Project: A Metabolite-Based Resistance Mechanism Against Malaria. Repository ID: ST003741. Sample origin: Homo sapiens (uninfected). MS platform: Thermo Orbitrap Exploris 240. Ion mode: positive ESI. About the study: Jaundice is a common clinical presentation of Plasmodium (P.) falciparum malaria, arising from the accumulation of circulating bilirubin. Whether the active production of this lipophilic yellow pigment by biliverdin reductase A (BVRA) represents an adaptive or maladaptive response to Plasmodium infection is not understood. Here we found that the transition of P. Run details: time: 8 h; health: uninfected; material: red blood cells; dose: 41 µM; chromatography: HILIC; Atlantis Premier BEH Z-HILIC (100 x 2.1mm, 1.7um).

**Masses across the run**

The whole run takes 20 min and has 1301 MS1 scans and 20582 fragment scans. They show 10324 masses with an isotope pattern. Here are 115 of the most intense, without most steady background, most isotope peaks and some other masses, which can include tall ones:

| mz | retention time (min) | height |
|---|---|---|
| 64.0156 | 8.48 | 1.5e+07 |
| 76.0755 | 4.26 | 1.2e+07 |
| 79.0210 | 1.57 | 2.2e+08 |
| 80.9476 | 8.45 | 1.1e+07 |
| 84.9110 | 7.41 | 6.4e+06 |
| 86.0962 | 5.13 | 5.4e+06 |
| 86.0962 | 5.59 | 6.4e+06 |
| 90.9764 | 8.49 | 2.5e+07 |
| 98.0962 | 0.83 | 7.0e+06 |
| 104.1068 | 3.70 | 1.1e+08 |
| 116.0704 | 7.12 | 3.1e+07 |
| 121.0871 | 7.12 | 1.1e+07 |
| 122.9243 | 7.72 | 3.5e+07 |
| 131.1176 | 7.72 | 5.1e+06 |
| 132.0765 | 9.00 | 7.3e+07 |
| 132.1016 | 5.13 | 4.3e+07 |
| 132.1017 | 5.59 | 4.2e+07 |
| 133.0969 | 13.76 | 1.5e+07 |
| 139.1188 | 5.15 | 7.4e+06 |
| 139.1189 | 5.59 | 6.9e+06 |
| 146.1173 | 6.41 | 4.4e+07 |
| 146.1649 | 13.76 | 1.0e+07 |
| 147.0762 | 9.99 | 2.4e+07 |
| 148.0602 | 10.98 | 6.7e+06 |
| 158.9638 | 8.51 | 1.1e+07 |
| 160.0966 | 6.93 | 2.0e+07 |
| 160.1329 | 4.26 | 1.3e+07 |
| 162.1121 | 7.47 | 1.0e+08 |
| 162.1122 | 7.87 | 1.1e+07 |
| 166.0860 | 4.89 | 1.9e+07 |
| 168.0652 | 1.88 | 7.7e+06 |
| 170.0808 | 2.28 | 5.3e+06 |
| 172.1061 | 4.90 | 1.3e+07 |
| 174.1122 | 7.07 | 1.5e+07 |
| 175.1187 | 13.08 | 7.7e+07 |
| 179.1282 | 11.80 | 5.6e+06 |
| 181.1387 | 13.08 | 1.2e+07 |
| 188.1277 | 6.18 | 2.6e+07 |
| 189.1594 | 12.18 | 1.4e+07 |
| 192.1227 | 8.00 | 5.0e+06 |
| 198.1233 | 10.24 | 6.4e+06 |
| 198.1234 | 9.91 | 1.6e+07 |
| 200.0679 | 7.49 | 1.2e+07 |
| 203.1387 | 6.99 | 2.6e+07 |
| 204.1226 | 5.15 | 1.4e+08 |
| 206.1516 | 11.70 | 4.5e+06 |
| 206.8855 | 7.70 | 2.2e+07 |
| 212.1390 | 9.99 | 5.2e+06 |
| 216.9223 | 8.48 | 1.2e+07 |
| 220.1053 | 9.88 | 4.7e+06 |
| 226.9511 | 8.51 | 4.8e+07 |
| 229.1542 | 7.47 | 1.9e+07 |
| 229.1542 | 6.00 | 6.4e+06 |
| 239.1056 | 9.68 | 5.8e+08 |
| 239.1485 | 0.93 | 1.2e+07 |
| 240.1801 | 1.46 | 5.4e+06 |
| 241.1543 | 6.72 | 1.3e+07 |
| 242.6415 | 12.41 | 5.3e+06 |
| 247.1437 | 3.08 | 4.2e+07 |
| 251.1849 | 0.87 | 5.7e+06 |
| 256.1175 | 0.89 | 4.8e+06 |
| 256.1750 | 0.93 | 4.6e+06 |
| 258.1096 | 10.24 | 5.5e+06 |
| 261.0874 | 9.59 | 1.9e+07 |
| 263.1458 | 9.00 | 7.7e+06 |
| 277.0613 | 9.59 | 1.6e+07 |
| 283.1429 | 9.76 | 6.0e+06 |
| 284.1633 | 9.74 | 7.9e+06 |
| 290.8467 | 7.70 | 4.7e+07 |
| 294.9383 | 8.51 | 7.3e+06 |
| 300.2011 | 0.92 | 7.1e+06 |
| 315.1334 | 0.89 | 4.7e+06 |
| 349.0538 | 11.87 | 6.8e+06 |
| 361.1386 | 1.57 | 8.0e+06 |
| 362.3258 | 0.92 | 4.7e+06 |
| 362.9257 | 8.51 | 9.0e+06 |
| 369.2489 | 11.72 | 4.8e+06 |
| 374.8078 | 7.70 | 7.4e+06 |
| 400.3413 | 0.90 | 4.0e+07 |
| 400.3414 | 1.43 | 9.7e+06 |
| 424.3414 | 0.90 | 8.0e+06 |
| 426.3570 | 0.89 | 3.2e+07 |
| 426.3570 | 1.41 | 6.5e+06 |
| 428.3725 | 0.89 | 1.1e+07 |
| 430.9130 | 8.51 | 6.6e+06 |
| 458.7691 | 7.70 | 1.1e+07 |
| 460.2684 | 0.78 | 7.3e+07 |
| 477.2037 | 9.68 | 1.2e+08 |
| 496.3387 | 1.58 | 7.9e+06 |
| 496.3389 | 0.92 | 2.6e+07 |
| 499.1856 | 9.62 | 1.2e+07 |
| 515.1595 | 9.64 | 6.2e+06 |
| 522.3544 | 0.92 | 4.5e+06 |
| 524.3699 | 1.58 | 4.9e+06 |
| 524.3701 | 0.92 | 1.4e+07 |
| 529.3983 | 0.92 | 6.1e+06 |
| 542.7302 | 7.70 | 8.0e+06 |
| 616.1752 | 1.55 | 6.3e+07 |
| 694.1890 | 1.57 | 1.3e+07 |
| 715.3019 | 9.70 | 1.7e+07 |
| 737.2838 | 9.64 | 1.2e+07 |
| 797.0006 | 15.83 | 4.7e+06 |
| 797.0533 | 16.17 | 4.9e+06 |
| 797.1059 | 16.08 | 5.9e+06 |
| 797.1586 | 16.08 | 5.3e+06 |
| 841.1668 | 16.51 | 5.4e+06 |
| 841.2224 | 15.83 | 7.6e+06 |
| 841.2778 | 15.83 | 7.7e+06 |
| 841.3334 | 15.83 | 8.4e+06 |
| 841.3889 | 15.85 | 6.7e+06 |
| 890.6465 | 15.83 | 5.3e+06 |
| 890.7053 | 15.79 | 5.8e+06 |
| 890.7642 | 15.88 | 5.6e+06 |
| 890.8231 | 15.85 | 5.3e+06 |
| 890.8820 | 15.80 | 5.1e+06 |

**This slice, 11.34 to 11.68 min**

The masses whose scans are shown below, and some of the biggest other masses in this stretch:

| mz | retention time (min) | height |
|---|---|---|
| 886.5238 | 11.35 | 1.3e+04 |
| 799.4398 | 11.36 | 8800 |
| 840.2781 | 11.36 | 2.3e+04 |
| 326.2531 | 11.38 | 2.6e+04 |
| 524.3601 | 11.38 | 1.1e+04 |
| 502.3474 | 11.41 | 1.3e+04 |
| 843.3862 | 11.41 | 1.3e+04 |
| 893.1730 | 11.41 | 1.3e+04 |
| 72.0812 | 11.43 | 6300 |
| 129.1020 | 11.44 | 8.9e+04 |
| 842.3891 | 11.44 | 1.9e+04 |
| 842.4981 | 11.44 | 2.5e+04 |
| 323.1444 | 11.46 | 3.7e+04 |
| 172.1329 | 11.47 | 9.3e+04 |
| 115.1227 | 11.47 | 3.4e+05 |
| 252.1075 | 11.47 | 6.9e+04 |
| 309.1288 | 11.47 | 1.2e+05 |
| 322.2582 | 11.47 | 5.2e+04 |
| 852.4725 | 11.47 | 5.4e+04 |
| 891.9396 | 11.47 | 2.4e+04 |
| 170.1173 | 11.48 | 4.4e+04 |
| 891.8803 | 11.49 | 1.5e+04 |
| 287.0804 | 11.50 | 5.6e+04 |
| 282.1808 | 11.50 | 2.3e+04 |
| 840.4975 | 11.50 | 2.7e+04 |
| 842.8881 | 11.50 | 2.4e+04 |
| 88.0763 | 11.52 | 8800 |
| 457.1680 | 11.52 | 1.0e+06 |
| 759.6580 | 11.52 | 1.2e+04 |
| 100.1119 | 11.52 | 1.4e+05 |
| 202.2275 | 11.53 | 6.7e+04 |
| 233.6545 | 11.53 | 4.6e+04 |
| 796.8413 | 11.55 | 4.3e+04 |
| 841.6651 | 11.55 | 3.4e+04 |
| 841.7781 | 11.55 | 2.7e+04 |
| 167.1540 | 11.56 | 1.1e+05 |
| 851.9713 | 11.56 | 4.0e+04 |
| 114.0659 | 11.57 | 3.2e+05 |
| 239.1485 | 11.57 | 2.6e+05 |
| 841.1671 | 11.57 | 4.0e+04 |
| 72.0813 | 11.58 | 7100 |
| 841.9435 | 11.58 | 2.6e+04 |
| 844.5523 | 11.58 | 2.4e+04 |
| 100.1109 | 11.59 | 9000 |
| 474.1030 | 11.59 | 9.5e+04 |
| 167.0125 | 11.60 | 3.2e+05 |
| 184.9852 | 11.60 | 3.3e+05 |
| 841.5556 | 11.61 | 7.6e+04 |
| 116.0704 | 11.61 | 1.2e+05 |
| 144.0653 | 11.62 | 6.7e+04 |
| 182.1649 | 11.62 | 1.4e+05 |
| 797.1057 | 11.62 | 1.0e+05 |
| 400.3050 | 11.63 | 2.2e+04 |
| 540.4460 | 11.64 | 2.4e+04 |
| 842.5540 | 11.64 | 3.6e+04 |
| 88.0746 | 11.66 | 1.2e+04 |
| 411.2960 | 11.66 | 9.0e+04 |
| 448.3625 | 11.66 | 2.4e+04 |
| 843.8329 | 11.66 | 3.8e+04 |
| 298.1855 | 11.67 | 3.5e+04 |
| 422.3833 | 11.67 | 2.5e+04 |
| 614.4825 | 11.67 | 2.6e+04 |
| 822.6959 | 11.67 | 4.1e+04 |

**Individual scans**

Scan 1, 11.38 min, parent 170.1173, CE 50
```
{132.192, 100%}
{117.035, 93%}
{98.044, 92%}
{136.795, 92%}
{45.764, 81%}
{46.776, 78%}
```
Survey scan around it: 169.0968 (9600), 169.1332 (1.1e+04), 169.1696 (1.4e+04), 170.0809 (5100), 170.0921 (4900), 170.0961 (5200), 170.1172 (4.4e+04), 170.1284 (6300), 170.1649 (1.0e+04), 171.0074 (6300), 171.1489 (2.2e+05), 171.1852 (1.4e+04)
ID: Composition C9H16NO2+; not identified further. A better scan would help confirm this. Much of the strong signal is not assigned to this ion.

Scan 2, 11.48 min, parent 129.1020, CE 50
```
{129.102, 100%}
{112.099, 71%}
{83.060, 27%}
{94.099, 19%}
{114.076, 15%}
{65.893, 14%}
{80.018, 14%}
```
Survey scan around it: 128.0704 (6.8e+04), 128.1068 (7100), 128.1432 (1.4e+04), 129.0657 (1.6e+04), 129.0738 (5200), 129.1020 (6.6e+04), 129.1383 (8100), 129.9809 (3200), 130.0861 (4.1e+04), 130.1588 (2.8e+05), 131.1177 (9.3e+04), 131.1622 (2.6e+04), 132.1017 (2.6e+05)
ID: Composition C6H13N2O+; not identified further.
Fragment ions:
m/z 129.102 precursor
m/z 83.060 C4H7N2+ (loss of C2H6O)
Possible structures for C6H12N2O [M+H]+ (probability):
N-(3,4,5,6-tetrahydro-2H-azepin-7-yl)hydroxylamine, ONC1=NCCCCC1 (0.11)
CCC1=NCCCN1O (0.04)
something else (0.85)

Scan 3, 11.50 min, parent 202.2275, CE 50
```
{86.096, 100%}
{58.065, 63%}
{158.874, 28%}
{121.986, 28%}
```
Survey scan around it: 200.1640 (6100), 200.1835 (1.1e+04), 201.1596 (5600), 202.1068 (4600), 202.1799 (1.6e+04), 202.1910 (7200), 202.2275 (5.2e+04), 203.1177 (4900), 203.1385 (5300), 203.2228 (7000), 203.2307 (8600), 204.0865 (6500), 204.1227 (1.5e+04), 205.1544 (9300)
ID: Composition C11H28N3+; not identified further.
Fragment ions:
m/z 86.096 C5H12N+
m/z 58.065 C3H8N+
Possible structures for C11H27N3 [M+H]+ (probability):
2,6,10-Trimethyl-2,6,10-triazaundecane, CN(C)CCCN(C)CCCN(C)C (0.44)
N-ethyl-n-[3-(propylamino)propyl]propane-1,3-diamine, CCCNCCCNCCCNCC (0.07)
something else (0.49)

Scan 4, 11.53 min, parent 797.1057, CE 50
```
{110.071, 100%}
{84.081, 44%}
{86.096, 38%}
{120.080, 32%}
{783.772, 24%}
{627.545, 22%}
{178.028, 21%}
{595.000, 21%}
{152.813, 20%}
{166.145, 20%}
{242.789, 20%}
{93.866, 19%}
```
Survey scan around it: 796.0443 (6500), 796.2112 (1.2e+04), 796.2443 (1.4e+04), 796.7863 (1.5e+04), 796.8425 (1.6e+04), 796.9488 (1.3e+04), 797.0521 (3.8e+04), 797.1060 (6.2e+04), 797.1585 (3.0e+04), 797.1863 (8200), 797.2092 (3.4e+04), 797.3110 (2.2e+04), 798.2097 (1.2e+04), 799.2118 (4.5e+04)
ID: Small ions: 110.071 C5H8N3+, 86.096 C5H12N+, 84.081 C5H10N+. Commonly read as 110.071 (histidine immonium), 86.096 (leucine or isoleucine immonium), 84.081 (lysine or pipecolate immonium), though other structures fit. The spectrum may be mixed.

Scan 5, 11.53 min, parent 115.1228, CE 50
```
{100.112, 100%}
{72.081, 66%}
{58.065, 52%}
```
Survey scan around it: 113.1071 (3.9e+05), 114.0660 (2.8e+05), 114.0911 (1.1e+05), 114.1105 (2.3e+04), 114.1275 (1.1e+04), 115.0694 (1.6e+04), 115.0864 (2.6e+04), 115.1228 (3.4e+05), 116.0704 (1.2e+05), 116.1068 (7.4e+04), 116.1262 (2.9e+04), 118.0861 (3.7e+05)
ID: Composition C6H15N2+; not identified further.
Fragment ions:
m/z 72.081 C4H10N+ (loss of C2H5N)
m/z 58.065 C3H8N+ (loss of C3H7N)

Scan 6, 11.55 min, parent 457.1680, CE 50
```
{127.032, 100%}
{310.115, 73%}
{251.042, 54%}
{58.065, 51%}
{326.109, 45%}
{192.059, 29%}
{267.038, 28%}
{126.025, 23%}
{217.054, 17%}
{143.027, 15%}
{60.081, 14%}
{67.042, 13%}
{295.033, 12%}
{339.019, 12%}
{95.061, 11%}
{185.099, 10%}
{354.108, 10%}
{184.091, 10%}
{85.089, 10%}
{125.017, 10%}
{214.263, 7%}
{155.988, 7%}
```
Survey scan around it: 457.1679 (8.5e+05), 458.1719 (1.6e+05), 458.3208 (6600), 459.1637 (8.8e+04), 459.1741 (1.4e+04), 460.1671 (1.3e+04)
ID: Small ions: 95.061 C5H7N2+, 60.081 C3H10N+, 58.065 C3H8N+. Tentative formulas, best first: C18H29N6O4S2+, score 0.10.

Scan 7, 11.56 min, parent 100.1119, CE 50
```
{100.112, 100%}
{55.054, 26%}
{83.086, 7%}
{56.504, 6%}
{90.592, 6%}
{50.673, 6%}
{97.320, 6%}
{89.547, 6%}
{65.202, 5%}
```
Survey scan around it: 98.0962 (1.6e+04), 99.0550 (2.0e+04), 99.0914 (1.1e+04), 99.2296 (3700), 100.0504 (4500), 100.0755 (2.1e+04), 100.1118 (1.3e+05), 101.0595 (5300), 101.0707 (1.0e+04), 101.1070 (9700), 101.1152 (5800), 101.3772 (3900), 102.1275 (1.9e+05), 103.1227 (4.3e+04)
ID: Composition C6H14N+; not identified further.

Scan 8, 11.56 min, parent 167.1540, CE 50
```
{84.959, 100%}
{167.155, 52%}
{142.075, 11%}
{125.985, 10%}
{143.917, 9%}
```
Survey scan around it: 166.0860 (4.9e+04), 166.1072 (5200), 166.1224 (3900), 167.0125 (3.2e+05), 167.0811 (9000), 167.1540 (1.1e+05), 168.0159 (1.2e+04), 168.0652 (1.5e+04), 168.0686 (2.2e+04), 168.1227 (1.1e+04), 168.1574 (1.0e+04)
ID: Tentative composition C10H19N2+. Much of the strong signal is not assigned to this ion. The spectrum may be mixed.

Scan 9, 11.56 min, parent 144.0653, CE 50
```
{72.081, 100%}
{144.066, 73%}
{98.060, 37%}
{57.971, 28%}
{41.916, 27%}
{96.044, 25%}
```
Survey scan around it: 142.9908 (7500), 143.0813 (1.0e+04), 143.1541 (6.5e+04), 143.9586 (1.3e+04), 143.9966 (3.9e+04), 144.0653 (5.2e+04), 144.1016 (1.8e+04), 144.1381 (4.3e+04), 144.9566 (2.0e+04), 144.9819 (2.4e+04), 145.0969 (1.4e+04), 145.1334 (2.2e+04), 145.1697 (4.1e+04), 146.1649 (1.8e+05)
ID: Likely formula C6H9NO3 ([M+H]+, ion C6H10NO3+). The spectrum may be mixed.
Fragment ions:
m/z 144.066 precursor
m/z 98.060 C5H8NO+ (loss of CH2O2)
m/z 96.044 C5H6NO+ (loss of CH4O2)
m/z 72.081 C4H10N+ (loss of C2O3)
Possible structures for C6H9NO3 [M+H]+ (probability):
Trimethadione, CN1C(=O)OC(C)(C)C1=O (0.38)
something else (0.62)

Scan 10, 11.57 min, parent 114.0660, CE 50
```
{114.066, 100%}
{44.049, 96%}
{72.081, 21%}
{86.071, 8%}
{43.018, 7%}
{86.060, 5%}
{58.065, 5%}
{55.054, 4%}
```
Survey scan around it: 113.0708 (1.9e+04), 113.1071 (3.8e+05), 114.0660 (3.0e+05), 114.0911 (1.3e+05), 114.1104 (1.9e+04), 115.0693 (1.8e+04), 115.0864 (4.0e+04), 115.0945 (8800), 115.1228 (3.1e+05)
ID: Likely Creatinine, CN1CC(=O)NC1=N (C4H7N3O, [M+H]+).
Fragment ions:
m/z 114.066 precursor
m/z 86.071 C3H8N3+ (loss of CO)
m/z 58.065 C3H8N+ (loss of CN2O)
m/z 44.049 C2H6N+ (loss of C2H2N2O)
m/z 43.018 C2H3O+ (loss of C2H5N3)
Possible structures for C4H7N3O [M+H]+ (probability):
Creatinine, CN1CC(=O)NC1=N (0.87)
something else (0.13)

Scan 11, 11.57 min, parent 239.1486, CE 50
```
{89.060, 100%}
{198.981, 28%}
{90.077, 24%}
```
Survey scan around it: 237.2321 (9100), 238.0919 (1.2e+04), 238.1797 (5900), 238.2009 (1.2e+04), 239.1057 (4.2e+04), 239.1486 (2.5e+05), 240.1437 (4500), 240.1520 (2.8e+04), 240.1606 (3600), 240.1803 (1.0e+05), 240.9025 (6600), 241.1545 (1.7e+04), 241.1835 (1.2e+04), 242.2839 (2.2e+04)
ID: Tentatively pentaethylene glycol, OCCOCCOCCOCCOCCO (C10H22O6, [M+H]+).
Fragment ions:
m/z 89.060 C4H9O2+
Possible structures for C10H22O6 [M+H]+ (probability):
pentaethylene glycol, OCCOCCOCCOCCOCCO (0.52)
something else (0.48)

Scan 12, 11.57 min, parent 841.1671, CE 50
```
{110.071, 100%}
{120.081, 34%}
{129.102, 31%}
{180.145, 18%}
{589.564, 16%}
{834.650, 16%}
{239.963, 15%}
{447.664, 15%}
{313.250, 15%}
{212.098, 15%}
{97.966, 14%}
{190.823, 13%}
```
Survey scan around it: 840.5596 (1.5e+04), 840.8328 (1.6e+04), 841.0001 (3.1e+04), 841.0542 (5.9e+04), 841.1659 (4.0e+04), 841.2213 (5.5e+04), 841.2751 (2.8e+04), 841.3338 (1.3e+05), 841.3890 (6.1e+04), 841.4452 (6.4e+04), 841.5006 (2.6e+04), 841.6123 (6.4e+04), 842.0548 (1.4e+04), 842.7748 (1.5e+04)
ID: Small ions: 129.102 C6H13N2O+, 120.081 C8H10N+, 110.071 C5H8N3+. Commonly read as 120.081 (phenylalanine immonium), 110.071 (histidine immonium), though other structures fit. The spectrum may be mixed.

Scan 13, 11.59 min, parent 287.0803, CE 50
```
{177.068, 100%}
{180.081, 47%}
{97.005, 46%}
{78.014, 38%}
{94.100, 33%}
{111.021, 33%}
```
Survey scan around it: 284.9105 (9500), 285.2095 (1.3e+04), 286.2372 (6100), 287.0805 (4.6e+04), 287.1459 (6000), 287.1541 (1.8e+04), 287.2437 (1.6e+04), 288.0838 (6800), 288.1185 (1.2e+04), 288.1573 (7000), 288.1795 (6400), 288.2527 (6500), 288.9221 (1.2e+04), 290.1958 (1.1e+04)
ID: Tentatively CCC1(COP(C)(=O)OC)COP(C)(=O)OC1 (C9H20O6P2, [M+H]+). A better scan would help confirm this.
Fragment ions:
m/z 177.068 C7H14O3P+
m/z 111.021 C2H8O3P+
m/z 97.005 CH6O3P+
Possible structures for C9H20O6P2 [M+H]+ (probability):
CCC1(COP(C)(=O)OC)COP(C)(=O)OC1 (0.65)
something else (0.35)

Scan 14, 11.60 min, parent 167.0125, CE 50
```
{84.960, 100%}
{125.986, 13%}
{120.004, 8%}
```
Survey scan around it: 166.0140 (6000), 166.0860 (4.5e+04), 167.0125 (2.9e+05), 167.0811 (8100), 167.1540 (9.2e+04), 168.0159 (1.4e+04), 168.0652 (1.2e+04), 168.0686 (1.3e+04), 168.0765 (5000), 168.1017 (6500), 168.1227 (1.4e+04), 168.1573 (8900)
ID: Likely calcium adduct ion: CaC5H7N2O2+. A better scan would help confirm this.

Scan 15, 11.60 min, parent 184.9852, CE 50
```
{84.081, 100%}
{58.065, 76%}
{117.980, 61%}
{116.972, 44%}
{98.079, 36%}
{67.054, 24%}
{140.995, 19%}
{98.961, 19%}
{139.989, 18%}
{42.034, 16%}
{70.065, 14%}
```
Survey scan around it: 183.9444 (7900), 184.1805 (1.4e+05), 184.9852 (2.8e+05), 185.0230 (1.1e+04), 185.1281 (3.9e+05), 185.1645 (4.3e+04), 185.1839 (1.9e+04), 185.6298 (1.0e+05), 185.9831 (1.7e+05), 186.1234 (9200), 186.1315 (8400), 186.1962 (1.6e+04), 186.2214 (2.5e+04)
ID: Reads as inorganic or metal-containing ion. A better scan would help confirm this. The spectrum may be mixed.

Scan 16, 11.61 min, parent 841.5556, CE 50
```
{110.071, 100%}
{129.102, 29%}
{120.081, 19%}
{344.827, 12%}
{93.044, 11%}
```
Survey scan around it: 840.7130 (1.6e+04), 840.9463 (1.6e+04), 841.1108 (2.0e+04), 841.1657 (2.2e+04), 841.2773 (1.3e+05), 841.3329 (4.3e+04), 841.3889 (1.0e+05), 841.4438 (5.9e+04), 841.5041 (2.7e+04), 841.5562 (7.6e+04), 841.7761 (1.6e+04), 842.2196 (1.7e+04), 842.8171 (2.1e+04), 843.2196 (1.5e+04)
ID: Small ions: 129.102 C6H13N2O+, 120.081 C8H10N+, 110.071 C5H8N3+. Commonly read as 120.081 (phenylalanine immonium), 110.071 (histidine immonium), though other structures fit. The spectrum may be mixed.

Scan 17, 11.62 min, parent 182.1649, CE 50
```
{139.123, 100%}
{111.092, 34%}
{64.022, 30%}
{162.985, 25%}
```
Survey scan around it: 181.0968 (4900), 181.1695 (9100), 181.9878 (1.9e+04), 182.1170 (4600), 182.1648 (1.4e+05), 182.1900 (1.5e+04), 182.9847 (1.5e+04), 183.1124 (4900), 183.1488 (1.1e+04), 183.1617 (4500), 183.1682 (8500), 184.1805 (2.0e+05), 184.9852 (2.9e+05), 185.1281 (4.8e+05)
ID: Likely formula C10H19N3 ([M+H]+, ion C10H20N3+).
Fragment ions:
m/z 139.123 C8H15N2+ (loss of C2H5N)
m/z 111.092 C6H11N2+ (loss of C4H9N)

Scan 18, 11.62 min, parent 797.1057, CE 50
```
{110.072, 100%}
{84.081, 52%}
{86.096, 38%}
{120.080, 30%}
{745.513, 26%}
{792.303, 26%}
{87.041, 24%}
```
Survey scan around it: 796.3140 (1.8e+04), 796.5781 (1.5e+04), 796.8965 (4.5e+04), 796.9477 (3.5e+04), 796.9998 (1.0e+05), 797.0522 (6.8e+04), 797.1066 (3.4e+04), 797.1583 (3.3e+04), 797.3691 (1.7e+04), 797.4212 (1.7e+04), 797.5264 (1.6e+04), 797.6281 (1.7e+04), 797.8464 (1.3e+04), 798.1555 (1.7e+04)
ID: Small ions: 120.080 C8H10N+, 110.072 C5H8N3+, 86.096 C5H12N+, 84.081 C5H10N+. Commonly read as 120.080 (phenylalanine immonium), 110.072 (histidine immonium), 86.096 (leucine or isoleucine immonium), though other structures fit. The spectrum may be mixed.

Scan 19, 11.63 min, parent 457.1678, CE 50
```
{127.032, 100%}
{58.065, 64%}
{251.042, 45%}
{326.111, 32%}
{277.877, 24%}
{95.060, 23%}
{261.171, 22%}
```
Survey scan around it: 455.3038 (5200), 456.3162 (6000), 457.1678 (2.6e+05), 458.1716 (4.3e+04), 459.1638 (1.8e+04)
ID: Small ions: 58.065 C3H8N+.

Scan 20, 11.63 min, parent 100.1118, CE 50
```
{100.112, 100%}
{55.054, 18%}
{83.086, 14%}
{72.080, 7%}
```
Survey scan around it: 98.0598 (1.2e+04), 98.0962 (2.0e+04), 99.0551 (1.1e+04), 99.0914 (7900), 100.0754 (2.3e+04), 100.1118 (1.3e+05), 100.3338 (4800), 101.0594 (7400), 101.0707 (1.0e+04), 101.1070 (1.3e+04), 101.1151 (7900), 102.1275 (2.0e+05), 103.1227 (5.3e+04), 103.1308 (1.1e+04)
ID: Likely formula C6H13N ([M+H]+, ion C6H14N+).
Fragment ions:
m/z 100.112 precursor
m/z 83.086 C6H11+ (loss of NH3)
m/z 72.080 C4H10N+ (loss of C2H4)
m/z 55.054 C4H7+ (loss of C2H7N)
Possible structures for C6H13N [M+H]+ (probability):
Cyclohexylamine, NC1CCCCC1 (0.12)
2,2,3,3-tetramethylaziridine, CC1(C)NC1(C)C (0.04)
something else (0.84)

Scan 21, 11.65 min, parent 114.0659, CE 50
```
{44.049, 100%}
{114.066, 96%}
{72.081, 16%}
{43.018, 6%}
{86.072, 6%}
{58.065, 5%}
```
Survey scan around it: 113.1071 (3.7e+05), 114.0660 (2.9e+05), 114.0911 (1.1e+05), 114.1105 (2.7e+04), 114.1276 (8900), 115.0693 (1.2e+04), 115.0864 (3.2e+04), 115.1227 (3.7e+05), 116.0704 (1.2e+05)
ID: Likely Creatinine, CN1CC(=O)NC1=N (C4H7N3O, [M+H]+).
Fragment ions:
m/z 114.066 precursor
m/z 86.072 C3H8N3+ (loss of CO)
m/z 58.065 C3H8N+ (loss of CN2O)
m/z 44.049 C2H6N+ (loss of C2H2N2O)
m/z 43.018 C2H3O+ (loss of C2H5N3)
Possible structures for C4H7N3O [M+H]+ (probability):
Creatinine, CN1CC(=O)NC1=N (0.87)
something else (0.13)

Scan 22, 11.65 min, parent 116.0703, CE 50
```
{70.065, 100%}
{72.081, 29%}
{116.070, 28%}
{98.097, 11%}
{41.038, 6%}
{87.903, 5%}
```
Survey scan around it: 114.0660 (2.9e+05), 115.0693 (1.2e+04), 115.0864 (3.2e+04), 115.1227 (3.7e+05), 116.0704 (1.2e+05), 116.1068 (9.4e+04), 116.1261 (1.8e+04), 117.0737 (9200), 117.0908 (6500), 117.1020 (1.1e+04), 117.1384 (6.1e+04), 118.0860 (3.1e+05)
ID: Likely formula C5H9NO2 ([M+H]+, ion C5H10NO2+).
Fragment ions:
m/z 116.070 precursor
m/z 72.081 C4H10N+ (loss of CO2)
m/z 70.065 C4H8N+ (loss of CH2O2)
m/z 41.038 C3H5+ (loss of C2H5NO2)
Possible structures for C5H9NO2 [M+H]+ (probability):
Proline, O=C(O)C1CCCN1 (0.37)
something else (0.63)

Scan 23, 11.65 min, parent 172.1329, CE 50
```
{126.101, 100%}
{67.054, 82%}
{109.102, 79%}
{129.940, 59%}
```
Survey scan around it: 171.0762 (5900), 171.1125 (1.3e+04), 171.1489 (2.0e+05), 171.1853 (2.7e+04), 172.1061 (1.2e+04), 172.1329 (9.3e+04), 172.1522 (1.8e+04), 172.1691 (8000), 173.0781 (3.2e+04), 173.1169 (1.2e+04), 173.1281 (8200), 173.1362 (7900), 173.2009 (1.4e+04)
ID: Composition C9H18NO2+; not identified further.
Fragment ions:
m/z 109.102 C8H13+ (loss of CH5NO2)
m/z 67.054 C5H7+

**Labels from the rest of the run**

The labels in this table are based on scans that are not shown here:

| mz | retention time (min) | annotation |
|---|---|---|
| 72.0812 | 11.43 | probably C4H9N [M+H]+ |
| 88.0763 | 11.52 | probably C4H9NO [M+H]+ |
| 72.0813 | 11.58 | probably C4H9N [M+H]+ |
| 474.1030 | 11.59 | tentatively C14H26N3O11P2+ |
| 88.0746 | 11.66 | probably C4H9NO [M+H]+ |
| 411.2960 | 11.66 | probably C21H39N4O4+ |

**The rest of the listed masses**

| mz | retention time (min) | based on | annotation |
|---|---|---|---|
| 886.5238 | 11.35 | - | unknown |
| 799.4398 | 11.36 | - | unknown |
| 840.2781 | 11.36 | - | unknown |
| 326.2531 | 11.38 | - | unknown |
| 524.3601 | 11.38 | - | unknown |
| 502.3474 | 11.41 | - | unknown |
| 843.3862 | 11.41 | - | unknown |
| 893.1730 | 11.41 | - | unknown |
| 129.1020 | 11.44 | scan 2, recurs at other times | C6H13N2O+ (perhaps background, or a peak's tail) |
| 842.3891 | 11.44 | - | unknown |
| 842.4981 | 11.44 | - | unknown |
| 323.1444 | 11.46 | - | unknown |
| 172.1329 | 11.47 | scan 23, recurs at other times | C9H18NO2+ (perhaps background, or a peak's tail) |
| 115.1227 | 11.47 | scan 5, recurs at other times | C6H15N2+ (perhaps background, or a peak's tail) |
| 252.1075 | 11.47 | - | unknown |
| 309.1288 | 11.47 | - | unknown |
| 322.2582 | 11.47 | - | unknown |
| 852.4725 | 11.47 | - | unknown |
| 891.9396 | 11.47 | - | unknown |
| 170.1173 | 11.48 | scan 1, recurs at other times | probably C9H16NO2+ (the spectrum may be mixed) (perhaps background, or a peak's tail) |
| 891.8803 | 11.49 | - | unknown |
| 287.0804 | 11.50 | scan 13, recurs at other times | tentatively CCC1(COP(C)(=O)OC)COP(C)(=O)OC1, C9H20O6P2 [M+H]+, usually a lab contaminant (perhaps background, or a peak's tail) |
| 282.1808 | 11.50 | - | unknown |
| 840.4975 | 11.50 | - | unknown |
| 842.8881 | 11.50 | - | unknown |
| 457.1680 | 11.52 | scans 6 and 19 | unknown |
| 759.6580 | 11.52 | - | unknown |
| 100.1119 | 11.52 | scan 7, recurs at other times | probably C6H14N+ (perhaps background, or a peak's tail) |
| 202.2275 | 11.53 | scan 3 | C11H28N3+ |
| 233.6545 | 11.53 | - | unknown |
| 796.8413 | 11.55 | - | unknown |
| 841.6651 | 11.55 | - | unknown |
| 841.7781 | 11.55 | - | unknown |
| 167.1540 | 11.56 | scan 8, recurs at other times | tentatively C10H19N2+ (the spectrum may be mixed) (perhaps background, or a peak's tail) |
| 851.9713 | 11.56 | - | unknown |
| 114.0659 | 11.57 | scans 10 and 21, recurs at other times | likely Creatinine, C4H7N3O [M+H]+ (perhaps background, or a peak's tail) |
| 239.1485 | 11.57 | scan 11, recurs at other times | tentatively pentaethylene glycol, C10H22O6 [M+H]+, usually a lab contaminant (perhaps background, or a peak's tail) |
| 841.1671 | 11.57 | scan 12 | unknown |
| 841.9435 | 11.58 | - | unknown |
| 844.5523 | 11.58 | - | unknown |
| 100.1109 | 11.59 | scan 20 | probably C6H13N [M+H]+ |
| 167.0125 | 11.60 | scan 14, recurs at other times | probably a calcium adduct ion (perhaps background, or a peak's tail) |
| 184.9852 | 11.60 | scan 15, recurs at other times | probably an inorganic or metal-containing ion (perhaps background, or a peak's tail) |
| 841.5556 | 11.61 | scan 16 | unknown |
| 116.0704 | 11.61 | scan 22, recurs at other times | probably C5H9NO2 [M+H]+ (perhaps background, or a peak's tail) |
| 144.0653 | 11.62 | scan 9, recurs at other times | probably C6H9NO3 [M+H]+ (the spectrum may be mixed) (perhaps background, or a peak's tail) |
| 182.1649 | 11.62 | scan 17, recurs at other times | probably C10H19N3 [M+H]+ (perhaps background, or a peak's tail) |
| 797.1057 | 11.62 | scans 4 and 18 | unknown |
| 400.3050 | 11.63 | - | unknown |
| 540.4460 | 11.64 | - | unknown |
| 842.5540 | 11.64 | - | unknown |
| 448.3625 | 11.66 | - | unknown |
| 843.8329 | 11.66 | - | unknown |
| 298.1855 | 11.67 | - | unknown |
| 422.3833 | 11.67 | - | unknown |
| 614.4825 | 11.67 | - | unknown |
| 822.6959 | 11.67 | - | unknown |